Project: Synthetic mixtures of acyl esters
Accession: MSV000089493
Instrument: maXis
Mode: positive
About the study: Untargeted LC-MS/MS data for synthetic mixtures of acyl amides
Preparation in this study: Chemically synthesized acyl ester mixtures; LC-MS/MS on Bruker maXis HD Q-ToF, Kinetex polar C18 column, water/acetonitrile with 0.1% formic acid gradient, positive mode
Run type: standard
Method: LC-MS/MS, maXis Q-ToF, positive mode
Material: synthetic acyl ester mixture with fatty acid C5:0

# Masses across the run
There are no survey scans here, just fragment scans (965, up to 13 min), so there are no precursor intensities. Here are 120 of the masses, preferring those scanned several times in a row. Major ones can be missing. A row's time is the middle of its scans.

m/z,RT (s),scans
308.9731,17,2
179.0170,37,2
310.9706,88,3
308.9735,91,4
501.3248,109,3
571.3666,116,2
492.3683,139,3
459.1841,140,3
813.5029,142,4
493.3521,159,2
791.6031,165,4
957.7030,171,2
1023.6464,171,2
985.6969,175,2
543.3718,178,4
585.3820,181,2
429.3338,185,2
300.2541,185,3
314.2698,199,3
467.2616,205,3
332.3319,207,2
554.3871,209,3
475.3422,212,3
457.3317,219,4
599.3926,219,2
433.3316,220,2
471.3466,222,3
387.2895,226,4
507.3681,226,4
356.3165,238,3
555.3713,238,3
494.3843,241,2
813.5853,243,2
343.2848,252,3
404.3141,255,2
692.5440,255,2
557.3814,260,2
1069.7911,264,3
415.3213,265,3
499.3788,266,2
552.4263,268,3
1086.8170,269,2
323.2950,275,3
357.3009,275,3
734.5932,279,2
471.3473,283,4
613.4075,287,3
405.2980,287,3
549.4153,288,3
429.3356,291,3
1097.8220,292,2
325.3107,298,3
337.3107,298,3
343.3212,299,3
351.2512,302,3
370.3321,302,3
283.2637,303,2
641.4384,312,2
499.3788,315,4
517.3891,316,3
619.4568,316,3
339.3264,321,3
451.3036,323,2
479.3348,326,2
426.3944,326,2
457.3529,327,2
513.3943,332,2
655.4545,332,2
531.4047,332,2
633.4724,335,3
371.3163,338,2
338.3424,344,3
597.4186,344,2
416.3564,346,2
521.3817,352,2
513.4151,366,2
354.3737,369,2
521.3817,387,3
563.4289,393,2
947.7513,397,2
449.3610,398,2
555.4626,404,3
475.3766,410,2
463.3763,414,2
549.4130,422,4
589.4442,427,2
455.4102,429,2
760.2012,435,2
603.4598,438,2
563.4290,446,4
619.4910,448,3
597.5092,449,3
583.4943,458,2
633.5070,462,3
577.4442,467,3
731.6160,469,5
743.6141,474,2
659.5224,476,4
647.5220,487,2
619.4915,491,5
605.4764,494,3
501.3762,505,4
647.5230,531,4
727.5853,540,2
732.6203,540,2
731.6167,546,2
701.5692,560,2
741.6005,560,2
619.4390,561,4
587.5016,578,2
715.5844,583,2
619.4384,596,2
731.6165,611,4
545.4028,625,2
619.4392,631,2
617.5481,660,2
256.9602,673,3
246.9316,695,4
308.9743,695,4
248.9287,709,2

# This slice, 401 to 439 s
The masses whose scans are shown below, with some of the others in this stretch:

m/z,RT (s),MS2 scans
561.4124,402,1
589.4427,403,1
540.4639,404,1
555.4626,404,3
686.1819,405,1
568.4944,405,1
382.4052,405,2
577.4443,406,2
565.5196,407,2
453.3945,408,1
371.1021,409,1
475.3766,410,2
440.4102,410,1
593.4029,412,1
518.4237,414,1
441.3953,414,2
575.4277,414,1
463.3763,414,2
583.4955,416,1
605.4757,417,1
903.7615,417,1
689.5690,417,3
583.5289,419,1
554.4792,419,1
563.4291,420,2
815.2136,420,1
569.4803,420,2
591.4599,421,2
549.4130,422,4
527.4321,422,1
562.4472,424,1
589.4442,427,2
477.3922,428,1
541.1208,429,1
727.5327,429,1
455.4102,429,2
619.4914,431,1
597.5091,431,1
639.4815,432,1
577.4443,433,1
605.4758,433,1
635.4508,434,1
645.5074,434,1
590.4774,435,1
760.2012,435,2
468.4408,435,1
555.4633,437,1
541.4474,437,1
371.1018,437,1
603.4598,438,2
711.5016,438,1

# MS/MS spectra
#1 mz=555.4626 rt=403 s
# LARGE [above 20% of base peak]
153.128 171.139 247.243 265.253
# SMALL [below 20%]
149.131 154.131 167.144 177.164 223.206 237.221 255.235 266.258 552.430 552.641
C33H63O6+; most likely C33H62O6 as [M+H]+. No structure assigned. Likely class: Fatty Acyls.
Fragment ions:
- 265.253: C18H33O+
- 247.243: C18H31+
- 237.221: C16H29O+
- 223.206: C15H27O+
- 177.164: C13H21+
- 167.144: C11H19O+
- 153.128: C10H17O+

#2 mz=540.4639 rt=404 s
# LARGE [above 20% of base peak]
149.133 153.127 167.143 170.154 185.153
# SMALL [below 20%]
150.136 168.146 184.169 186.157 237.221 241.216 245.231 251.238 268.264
Tentative composition C32H62NO5+.
Fragment ions:
- 268.264: C17H34NO+
- 241.216: C15H29O2+
- 237.221: C16H29O+
- 185.153: C11H21O2+
- 184.169: C11H22NO+
- 170.154: C10H20NO+
- 167.143: C11H19O+
- 153.127: C10H17O+
- 149.133: C11H17+

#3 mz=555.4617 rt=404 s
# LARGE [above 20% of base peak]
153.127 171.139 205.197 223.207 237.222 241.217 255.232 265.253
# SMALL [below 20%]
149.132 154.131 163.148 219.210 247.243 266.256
C33H63O6+; most likely C33H62O6 as [M+H]+. No structure assigned. Likely class: Fatty Acyls.
Fragment ions:
- 265.253: C18H33O+
- 255.232: C16H31O2+
- 219.210: C16H27+
- 171.139: C10H19O2+
- 163.148: C12H19+
- 153.127: C10H17O+
- 149.132: C11H17+

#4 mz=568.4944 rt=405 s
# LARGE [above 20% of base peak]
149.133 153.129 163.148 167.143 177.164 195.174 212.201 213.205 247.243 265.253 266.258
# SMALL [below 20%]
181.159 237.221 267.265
C34H66NO5+; most likely C34H65NO5 as [M+H]+. No structure assigned.
Candidates for C34H65NO5 [M+H]+, with the chance of each:
- 2-(7-nonadecanoyloxytridecanoylamino)acetic acid, CCCCCCCCCCCCCCCCCCC(=O)OC(CCCCCC)CCCCCC(=O)NCC(=O)O: 0.10
- 2-(8-heptadecanoyloxypentadecanoylamino)acetic acid, CCCCCCCCCCCCCCCCC(=O)OC(CCCCCCC)CCCCCCC(=O)NCC(=O)O: 0.07
- 2-(9-tetradecanoyloxyoctadecanoylamino)acetic acid, CCCCCCCCCCCCCC(=O)OC(CCCCCCCCC)CCCCCCCC(=O)NCC(=O)O: 0.06
- 3-[6-(decanoylamino)hexanoyloxy]octadecanoic acid, CCCCCCCCCCCCCCCC(CC(=O)O)OC(=O)CCCCCNC(=O)CCCCCCCCC: 0.06
- 2-(9-decanoyloxydocosanoylamino)acetic acid, CCCCCCCCCCCCCC(CCCCCCCC(=O)NCC(=O)O)OC(=O)CCCCCCCCC: 0.05
- none of these: 0.66
Fragment ions:
- 265.253: C18H33O+
- 237.221: C16H29O+
- 212.201: C13H26NO+
- 195.174: C13H23O+
- 181.159: C12H21O+
- 177.164: C13H21+
- 167.143: C11H19O+
- 163.148: C12H19+

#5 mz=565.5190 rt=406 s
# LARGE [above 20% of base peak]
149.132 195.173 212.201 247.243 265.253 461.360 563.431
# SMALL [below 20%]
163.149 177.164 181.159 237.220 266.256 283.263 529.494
Tentative composition C36H69O4+. Another ion of the same compound would help confirm this.

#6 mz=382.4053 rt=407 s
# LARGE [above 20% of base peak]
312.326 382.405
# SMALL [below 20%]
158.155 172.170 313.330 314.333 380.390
Tentative composition C25H52NO+. This scan alone may not settle the call.
Fragment ions:
- 382.405: C25H52NO+ (precursor)
- 312.326: C20H42NO+ (C5H10 lost)

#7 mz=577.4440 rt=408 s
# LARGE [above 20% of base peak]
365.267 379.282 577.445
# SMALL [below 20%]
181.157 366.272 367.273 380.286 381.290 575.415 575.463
Elutes with scan 1, and the two masses fit one molecule, C33H62O6, as [M+H]+ there and [M+Na]+ here. So this ion is probably C33H62NaO6+.

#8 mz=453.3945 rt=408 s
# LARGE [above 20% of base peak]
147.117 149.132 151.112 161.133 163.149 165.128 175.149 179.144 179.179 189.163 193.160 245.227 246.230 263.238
C28H53O4+; most likely C28H52O4 as [M+H]+. No structure assigned. Likely class: Fatty Acyls.
Fragment ions:
- 263.238: C18H31O+
- 189.163: C14H21+
- 179.179: C13H23+
- 165.128: C11H17O+
- 163.149: C12H19+
- 151.112: C10H15O+
- 149.132: C11H17+
- 147.117: C11H15+

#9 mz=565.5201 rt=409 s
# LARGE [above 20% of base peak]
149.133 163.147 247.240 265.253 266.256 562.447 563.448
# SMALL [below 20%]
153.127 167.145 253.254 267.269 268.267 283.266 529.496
Ion formula C36H69O4+; adduct and structure open. Likely class: Fatty Acyls.
Fragment ions:
- 529.496: C36H65O2+ (2 H2O lost)
- 267.269: C18H35O+
- 265.253: C18H33O+
- 247.240: C18H31+
- 163.147: C12H19+
- 153.127: C10H17O+
- 149.133: C11H17+

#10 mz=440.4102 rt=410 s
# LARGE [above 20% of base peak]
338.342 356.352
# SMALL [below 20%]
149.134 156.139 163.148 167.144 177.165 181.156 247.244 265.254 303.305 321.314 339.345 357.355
Ion formula C27H54NO3+; adduct and structure open.
Fragment ions:
- 356.352: C22H46NO2+ (C5H8O lost)
- 338.342: C22H44NO+
- 321.314: C22H41O+
- 163.148: C12H19+

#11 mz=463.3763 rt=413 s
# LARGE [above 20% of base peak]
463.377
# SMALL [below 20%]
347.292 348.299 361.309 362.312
C27H52NaO4+; most likely C27H52O4 as [M+Na]+. No structure assigned. Likely class: Fatty Acyls. Another ion of the same compound would help confirm this.
Fragment ions:
- 463.377: C27H52NaO4+ (precursor)
- 361.309: C24H41O2+
- 347.292: C21H40NaO2+

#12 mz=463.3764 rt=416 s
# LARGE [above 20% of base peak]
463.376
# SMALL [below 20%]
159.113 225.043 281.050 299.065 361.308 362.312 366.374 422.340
C27H52NaO4+; most likely C27H52O4 as [M+Na]+. No structure assigned. Likely class: Fatty Acyls. Another ion of the same compound would help confirm this.

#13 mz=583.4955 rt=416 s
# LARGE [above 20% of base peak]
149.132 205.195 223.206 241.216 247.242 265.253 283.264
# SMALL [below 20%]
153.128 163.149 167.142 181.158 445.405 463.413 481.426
By mass alone: 153.128 C10H17O+, 149.132 C11H17+. No formula scored well. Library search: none.

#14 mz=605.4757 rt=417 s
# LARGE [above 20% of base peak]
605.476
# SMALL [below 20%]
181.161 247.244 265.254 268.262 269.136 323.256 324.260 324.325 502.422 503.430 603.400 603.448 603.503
Tentative composition C35H66NaO6+. This scan alone may not settle the call.
Fragment ions:
- 605.476: C35H66NaO6+ (precursor)
- 503.430: C29H59O6+
- 269.136: C12H22NaO5+

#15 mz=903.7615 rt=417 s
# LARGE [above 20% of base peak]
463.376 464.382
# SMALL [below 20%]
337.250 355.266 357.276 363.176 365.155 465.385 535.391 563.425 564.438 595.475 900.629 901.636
Appears at about the same time as scan 11, and together they fit one molecule, C27H52O4, as [M+Na]+ there and [2M+Na]+ here. So this ion is probably C54H104NaO8+.
Fragment ions:
- 563.425: C32H60NaO6+

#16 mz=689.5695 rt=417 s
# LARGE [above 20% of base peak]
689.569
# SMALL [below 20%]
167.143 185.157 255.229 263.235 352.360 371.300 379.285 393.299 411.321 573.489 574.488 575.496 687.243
C43H77O6+; most likely C43H76O6 as [M+H]+. No structure assigned. This scan alone may not settle the call.
Fragment ions:
- 689.569: C43H77O6+ (precursor)
- 573.489: C37H65O4+
- 393.299: C24H41O4+
- 379.285: C23H39O4+
- 263.235: C18H31O+
- 167.143: C11H19O+

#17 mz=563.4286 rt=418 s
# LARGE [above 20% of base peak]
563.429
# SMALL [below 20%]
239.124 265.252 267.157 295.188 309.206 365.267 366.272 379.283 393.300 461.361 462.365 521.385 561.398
Tentative composition C32H60NaO6+. This scan alone may not settle the call.
Fragment ions:
- 563.429: C32H60NaO6+ (precursor)
- 393.300: C24H41O4+
- 365.267: C22H37O4+
- 309.206: C18H29O4+
- 295.188: C15H28NaO4+
- 265.252: C18H33O+
- 239.124: C11H20NaO4+

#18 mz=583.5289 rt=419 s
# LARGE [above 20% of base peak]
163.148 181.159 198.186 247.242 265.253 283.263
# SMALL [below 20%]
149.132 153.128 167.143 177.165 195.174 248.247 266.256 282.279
Ion formula C36H71O5+; adduct and structure open.

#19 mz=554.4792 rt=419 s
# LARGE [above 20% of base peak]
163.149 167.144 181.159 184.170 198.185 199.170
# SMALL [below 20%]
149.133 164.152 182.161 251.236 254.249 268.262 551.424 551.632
Tentative composition C33H64NO5+.
Candidates for C33H63NO5 [M+H]+, with the chance of each:
- 2-(7-nonadecanoyloxydodecanoylamino)acetic acid, CCCCCCCCCCCCCCCCCCC(=O)OC(CCCCC)CCCCCC(=O)NCC(=O)O: 0.06
- Topostin B-553, CCCCCCCCCCCCCC(CC(=O)NCC(=O)O)OC(=O)CCCCCCCCCCCC(C)C: 0.06
- 2-(9-tetradecanoyloxyheptadecanoylamino)acetic acid, CCCCCCCCCCCCCC(=O)OC(CCCCCCCC)CCCCCCCC(=O)NCC(=O)O: 0.04
- none of these: 0.84
Fragment ions:
- 268.262: C17H34NO+
- 251.236: C17H31O+
- 199.170: C12H23O2+
- 198.185: C12H24NO+
- 184.170: C11H22NO+
- 181.159: C12H21O+
- 163.149: C12H19+

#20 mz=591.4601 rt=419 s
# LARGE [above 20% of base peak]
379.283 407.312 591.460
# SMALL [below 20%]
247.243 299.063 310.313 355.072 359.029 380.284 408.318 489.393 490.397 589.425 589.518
No formula scored well. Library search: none.

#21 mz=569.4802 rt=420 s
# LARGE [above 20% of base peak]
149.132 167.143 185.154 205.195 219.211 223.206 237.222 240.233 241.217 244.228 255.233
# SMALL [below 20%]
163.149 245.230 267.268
C34H65O6+; most likely C34H64O6 as [M+H]+. No structure assigned. Likely class: Fatty Acyls.
Fragment ions:
- 267.268: C18H35O+
- 241.217: C15H29O2+
- 223.206: C15H27O+
- 219.211: C16H27+
- 205.195: C15H25+
- 185.154: C11H21O2+
- 167.143: C11H19O+
- 149.132: C11H17+

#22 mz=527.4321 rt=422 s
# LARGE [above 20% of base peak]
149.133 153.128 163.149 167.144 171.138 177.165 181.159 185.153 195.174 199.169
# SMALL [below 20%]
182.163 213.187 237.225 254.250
C31H59O6+; most likely C31H58O6 as [M+H]+. No structure assigned.

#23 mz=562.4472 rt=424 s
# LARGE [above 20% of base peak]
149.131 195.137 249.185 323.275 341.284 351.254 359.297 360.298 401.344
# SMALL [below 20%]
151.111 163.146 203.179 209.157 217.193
Tentative composition C34H60NO5+.

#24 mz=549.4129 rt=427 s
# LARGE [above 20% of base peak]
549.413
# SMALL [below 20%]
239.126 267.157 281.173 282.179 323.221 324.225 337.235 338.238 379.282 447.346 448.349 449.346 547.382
Appears at about the same time as scan 22, and the two masses fit one molecule, C31H58O6, as [M+H]+ there and [M+Na]+ here. That would make the ion C31H58NaO6+.
Fragment ions:
- 549.413: C31H58NaO6+ (precursor)
- 323.221: C19H31O4+
- 267.157: C13H24NaO4+

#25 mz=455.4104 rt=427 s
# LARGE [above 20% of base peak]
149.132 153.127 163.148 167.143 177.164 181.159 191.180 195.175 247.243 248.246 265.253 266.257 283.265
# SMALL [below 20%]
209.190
C28H55O4+; most likely C28H54O4 as [M+H]+. No structure assigned. Likely class: Fatty Acyls.
Candidates for C28H54O4 [M+H]+, with the chance of each:
- 2-hexanoyloxydocosanoic acid, CCCCCCCCCCCCCCCCCCCCC(OC(=O)CCCCC)C(=O)O: 0.13
- 2-tetradecanoyloxytetradecanoic acid, CCCCCCCCCCCCCC(=O)OC(CCCCCCCCCCCC)C(=O)O: 0.03
- none of these: 0.84
Fragment ions:
- 265.253: C18H33O+
- 209.190: C14H25O+
- 195.175: C13H23O+
- 191.180: C14H23+
- 181.159: C12H21O+
- 177.164: C13H21+
- 167.143: C11H19O+
- 163.148: C12H19+
- 153.127: C10H17O+
- 149.132: C11H17+

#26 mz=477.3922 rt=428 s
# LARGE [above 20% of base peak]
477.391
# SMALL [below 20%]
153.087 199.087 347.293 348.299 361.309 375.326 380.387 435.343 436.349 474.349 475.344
Elutes with scan 25, and together they fit one molecule, C28H54O4, as [M+H]+ there and [M+Na]+ here. That would make the ion C28H54NaO4+.

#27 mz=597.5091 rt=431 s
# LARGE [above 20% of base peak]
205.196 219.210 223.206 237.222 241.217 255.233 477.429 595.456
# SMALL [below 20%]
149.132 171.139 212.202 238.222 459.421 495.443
C36H69O6+; most likely C36H68O6 as [M+H]+. No structure assigned.

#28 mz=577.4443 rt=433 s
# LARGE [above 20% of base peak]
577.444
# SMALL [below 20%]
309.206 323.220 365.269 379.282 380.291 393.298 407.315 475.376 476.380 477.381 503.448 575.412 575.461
Tentative composition C33H62NaO6+. This scan alone may not settle the call.
Fragment ions:
- 577.444: C33H62NaO6+ (precursor)
- 407.315: C25H43O4+
- 379.282: C21H40NaO4+
- 365.269: C22H37O4+
- 309.206: C18H29O4+

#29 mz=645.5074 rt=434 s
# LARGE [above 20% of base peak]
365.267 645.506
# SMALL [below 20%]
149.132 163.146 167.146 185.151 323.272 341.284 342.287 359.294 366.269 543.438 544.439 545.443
Tentative composition C40H69O6+.
Fragment ions:
- 645.506: C40H69O6+ (precursor)
- 543.438: C35H59O4+
- 365.267: C22H37O4+
- 359.294: C24H39O2+
- 341.284: C24H37O+
- 323.272: C24H35+
- 149.132: C11H17+

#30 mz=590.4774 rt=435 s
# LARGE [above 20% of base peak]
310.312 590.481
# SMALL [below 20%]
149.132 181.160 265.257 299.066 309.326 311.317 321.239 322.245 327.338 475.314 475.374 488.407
By mass alone: 149.132 C11H17+. No formula scored well. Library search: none.

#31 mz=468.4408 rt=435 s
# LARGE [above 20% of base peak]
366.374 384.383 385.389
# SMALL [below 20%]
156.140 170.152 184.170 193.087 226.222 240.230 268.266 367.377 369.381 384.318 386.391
Tentative composition C29H58NO3+.
Fragment ions:
- 384.383: C24H50NO2+ (C5H8O lost)
- 366.374: C24H48NO+
- 184.170: C11H22NO+

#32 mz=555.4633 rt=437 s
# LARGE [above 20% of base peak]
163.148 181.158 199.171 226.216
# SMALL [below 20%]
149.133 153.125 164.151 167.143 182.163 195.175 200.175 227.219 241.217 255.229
Tentative composition C33H63O6+.
Fragment ions:
- 241.217: C15H29O2+
- 195.175: C13H23O+
- 181.158: C12H21O+
- 167.143: C11H19O+
- 163.148: C12H19+

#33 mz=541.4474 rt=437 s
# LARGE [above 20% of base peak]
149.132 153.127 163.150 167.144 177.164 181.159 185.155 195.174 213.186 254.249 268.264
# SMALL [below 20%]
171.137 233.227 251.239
C32H61O6+; most likely C32H60O6 as [M+H]+. No structure assigned. Likely class: Fatty Acyls.
Candidates for C32H60O6 [M+H]+, with the chance of each:
- 2-(8-carboxyoctanoyloxy)tricosanoic acid, CCCCCCCCCCCCCCCCCCCCCC(OC(=O)CCCCCCCC(=O)O)C(=O)O: 0.43
- 12-(1-octadecanoyloxyethoxy)-12-oxododecanoic acid, CCCCCCCCCCCCCCCCCC(=O)OC(C)OC(=O)CCCCCCCCCCC(=O)O: 0.04
- none of these: 0.53
Fragment ions:
- 233.227: C17H29+
- 195.174: C13H23O+
- 181.159: C12H21O+
- 177.164: C13H21+
- 171.137: C10H19O2+
- 167.144: C11H19O+
- 153.127: C10H17O+
- 149.132: C11H17+

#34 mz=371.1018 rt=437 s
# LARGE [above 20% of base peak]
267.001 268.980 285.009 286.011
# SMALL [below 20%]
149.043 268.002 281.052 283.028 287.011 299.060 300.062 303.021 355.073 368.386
Likely siloxane background ion.

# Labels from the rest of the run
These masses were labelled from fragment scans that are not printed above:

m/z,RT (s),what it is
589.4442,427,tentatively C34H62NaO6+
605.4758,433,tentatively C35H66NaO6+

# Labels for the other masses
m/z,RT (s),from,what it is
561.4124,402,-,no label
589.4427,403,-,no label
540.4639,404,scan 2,tentatively C32H62NO5+
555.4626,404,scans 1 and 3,probably C33H62O6 [M+H]+
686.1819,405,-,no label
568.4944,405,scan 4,probably C34H65NO5 [M+H]+
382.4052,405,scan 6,tentatively C25H52NO+
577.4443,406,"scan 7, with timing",probably [M+Na]+ of the molecule that gives 555.4626 (C33H62O6)
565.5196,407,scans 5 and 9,tentatively C36H69O4+
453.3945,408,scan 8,probably C28H52O4 [M+H]+
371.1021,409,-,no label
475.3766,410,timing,probably [M+Na]+ of the molecule that gives 453.3945 (C28H52O4)
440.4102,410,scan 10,C27H54NO3+
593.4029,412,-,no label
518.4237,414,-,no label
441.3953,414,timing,probably [M+H]+ of the molecule that gives 463.3763 (C27H52O4)
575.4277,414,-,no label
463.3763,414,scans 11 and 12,probably C27H52O4 [M+Na]+
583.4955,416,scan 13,no label
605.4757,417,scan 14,tentatively C35H66NaO6+
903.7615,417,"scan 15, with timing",probably [2M+Na]+ of the molecule that gives 463.3763 (C27H52O4)
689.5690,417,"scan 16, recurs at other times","probably C43H76O6 [M+H]+ (perhaps background, or a peak's tail)"
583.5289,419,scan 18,probably C36H71O5+
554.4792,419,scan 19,tentatively C33H64NO5+
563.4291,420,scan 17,tentatively C32H60NaO6+
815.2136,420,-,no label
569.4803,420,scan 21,probably C34H64O6 [M+H]+
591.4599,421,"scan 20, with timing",probably [M+Na]+ of the molecule that gives 569.4803 (C34H64O6)
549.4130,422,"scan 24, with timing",probably [M+Na]+ of the molecule that gives 527.4321 (C31H58O6)
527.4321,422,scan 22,probably C31H58O6 [M+H]+
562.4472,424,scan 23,tentatively C34H60NO5+
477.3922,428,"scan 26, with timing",probably [M+Na]+ of the molecule that gives 455.4102 (C28H54O4)
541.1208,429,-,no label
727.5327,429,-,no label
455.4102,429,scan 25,probably C28H54O4 [M+H]+
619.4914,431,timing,probably [M+Na]+ of the molecule that gives 597.5091 (C36H68O6)
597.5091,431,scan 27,probably C36H68O6 [M+H]+
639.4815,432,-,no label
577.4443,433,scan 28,tentatively C33H62NaO6+
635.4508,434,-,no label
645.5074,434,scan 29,tentatively C40H69O6+
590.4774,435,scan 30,no label
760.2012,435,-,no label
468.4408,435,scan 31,tentatively C29H58NO3+
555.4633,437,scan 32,tentatively C33H63O6+
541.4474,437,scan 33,probably C32H60O6 [M+H]+
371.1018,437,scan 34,probably a siloxane background ion
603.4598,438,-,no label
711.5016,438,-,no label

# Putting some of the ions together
- At 404 s, 2 masses probably come from one molecule, C33H62O6: 555.4626 [M+H]+ and 577.4443 [M+Na]+.
- At 408 s, 2 masses probably come from one molecule, C28H52O4: 453.3945 [M+H]+ and 475.3766 [M+Na]+.
- At 414 s, 3 masses probably come from one molecule, C27H52O4: 463.3763 [M+Na]+, 441.3953 [M+H]+ and 903.7615 [2M+Na]+.
- At 420 s, 2 masses probably come from one molecule, C34H64O6: 569.4803 [M+H]+ and 591.4599 [M+Na]+.
- At 422 s, 2 masses probably come from one molecule, C31H58O6: 527.4321 [M+H]+ and 549.4130 [M+Na]+.
- At 429 s, 2 masses probably come from one molecule, C28H54O4: 455.4102 [M+H]+ and 477.3922 [M+Na]+.
- At 431 s, 2 masses probably come from one molecule, C36H68O6: 597.5091 [M+H]+ and 619.4914 [M+Na]+.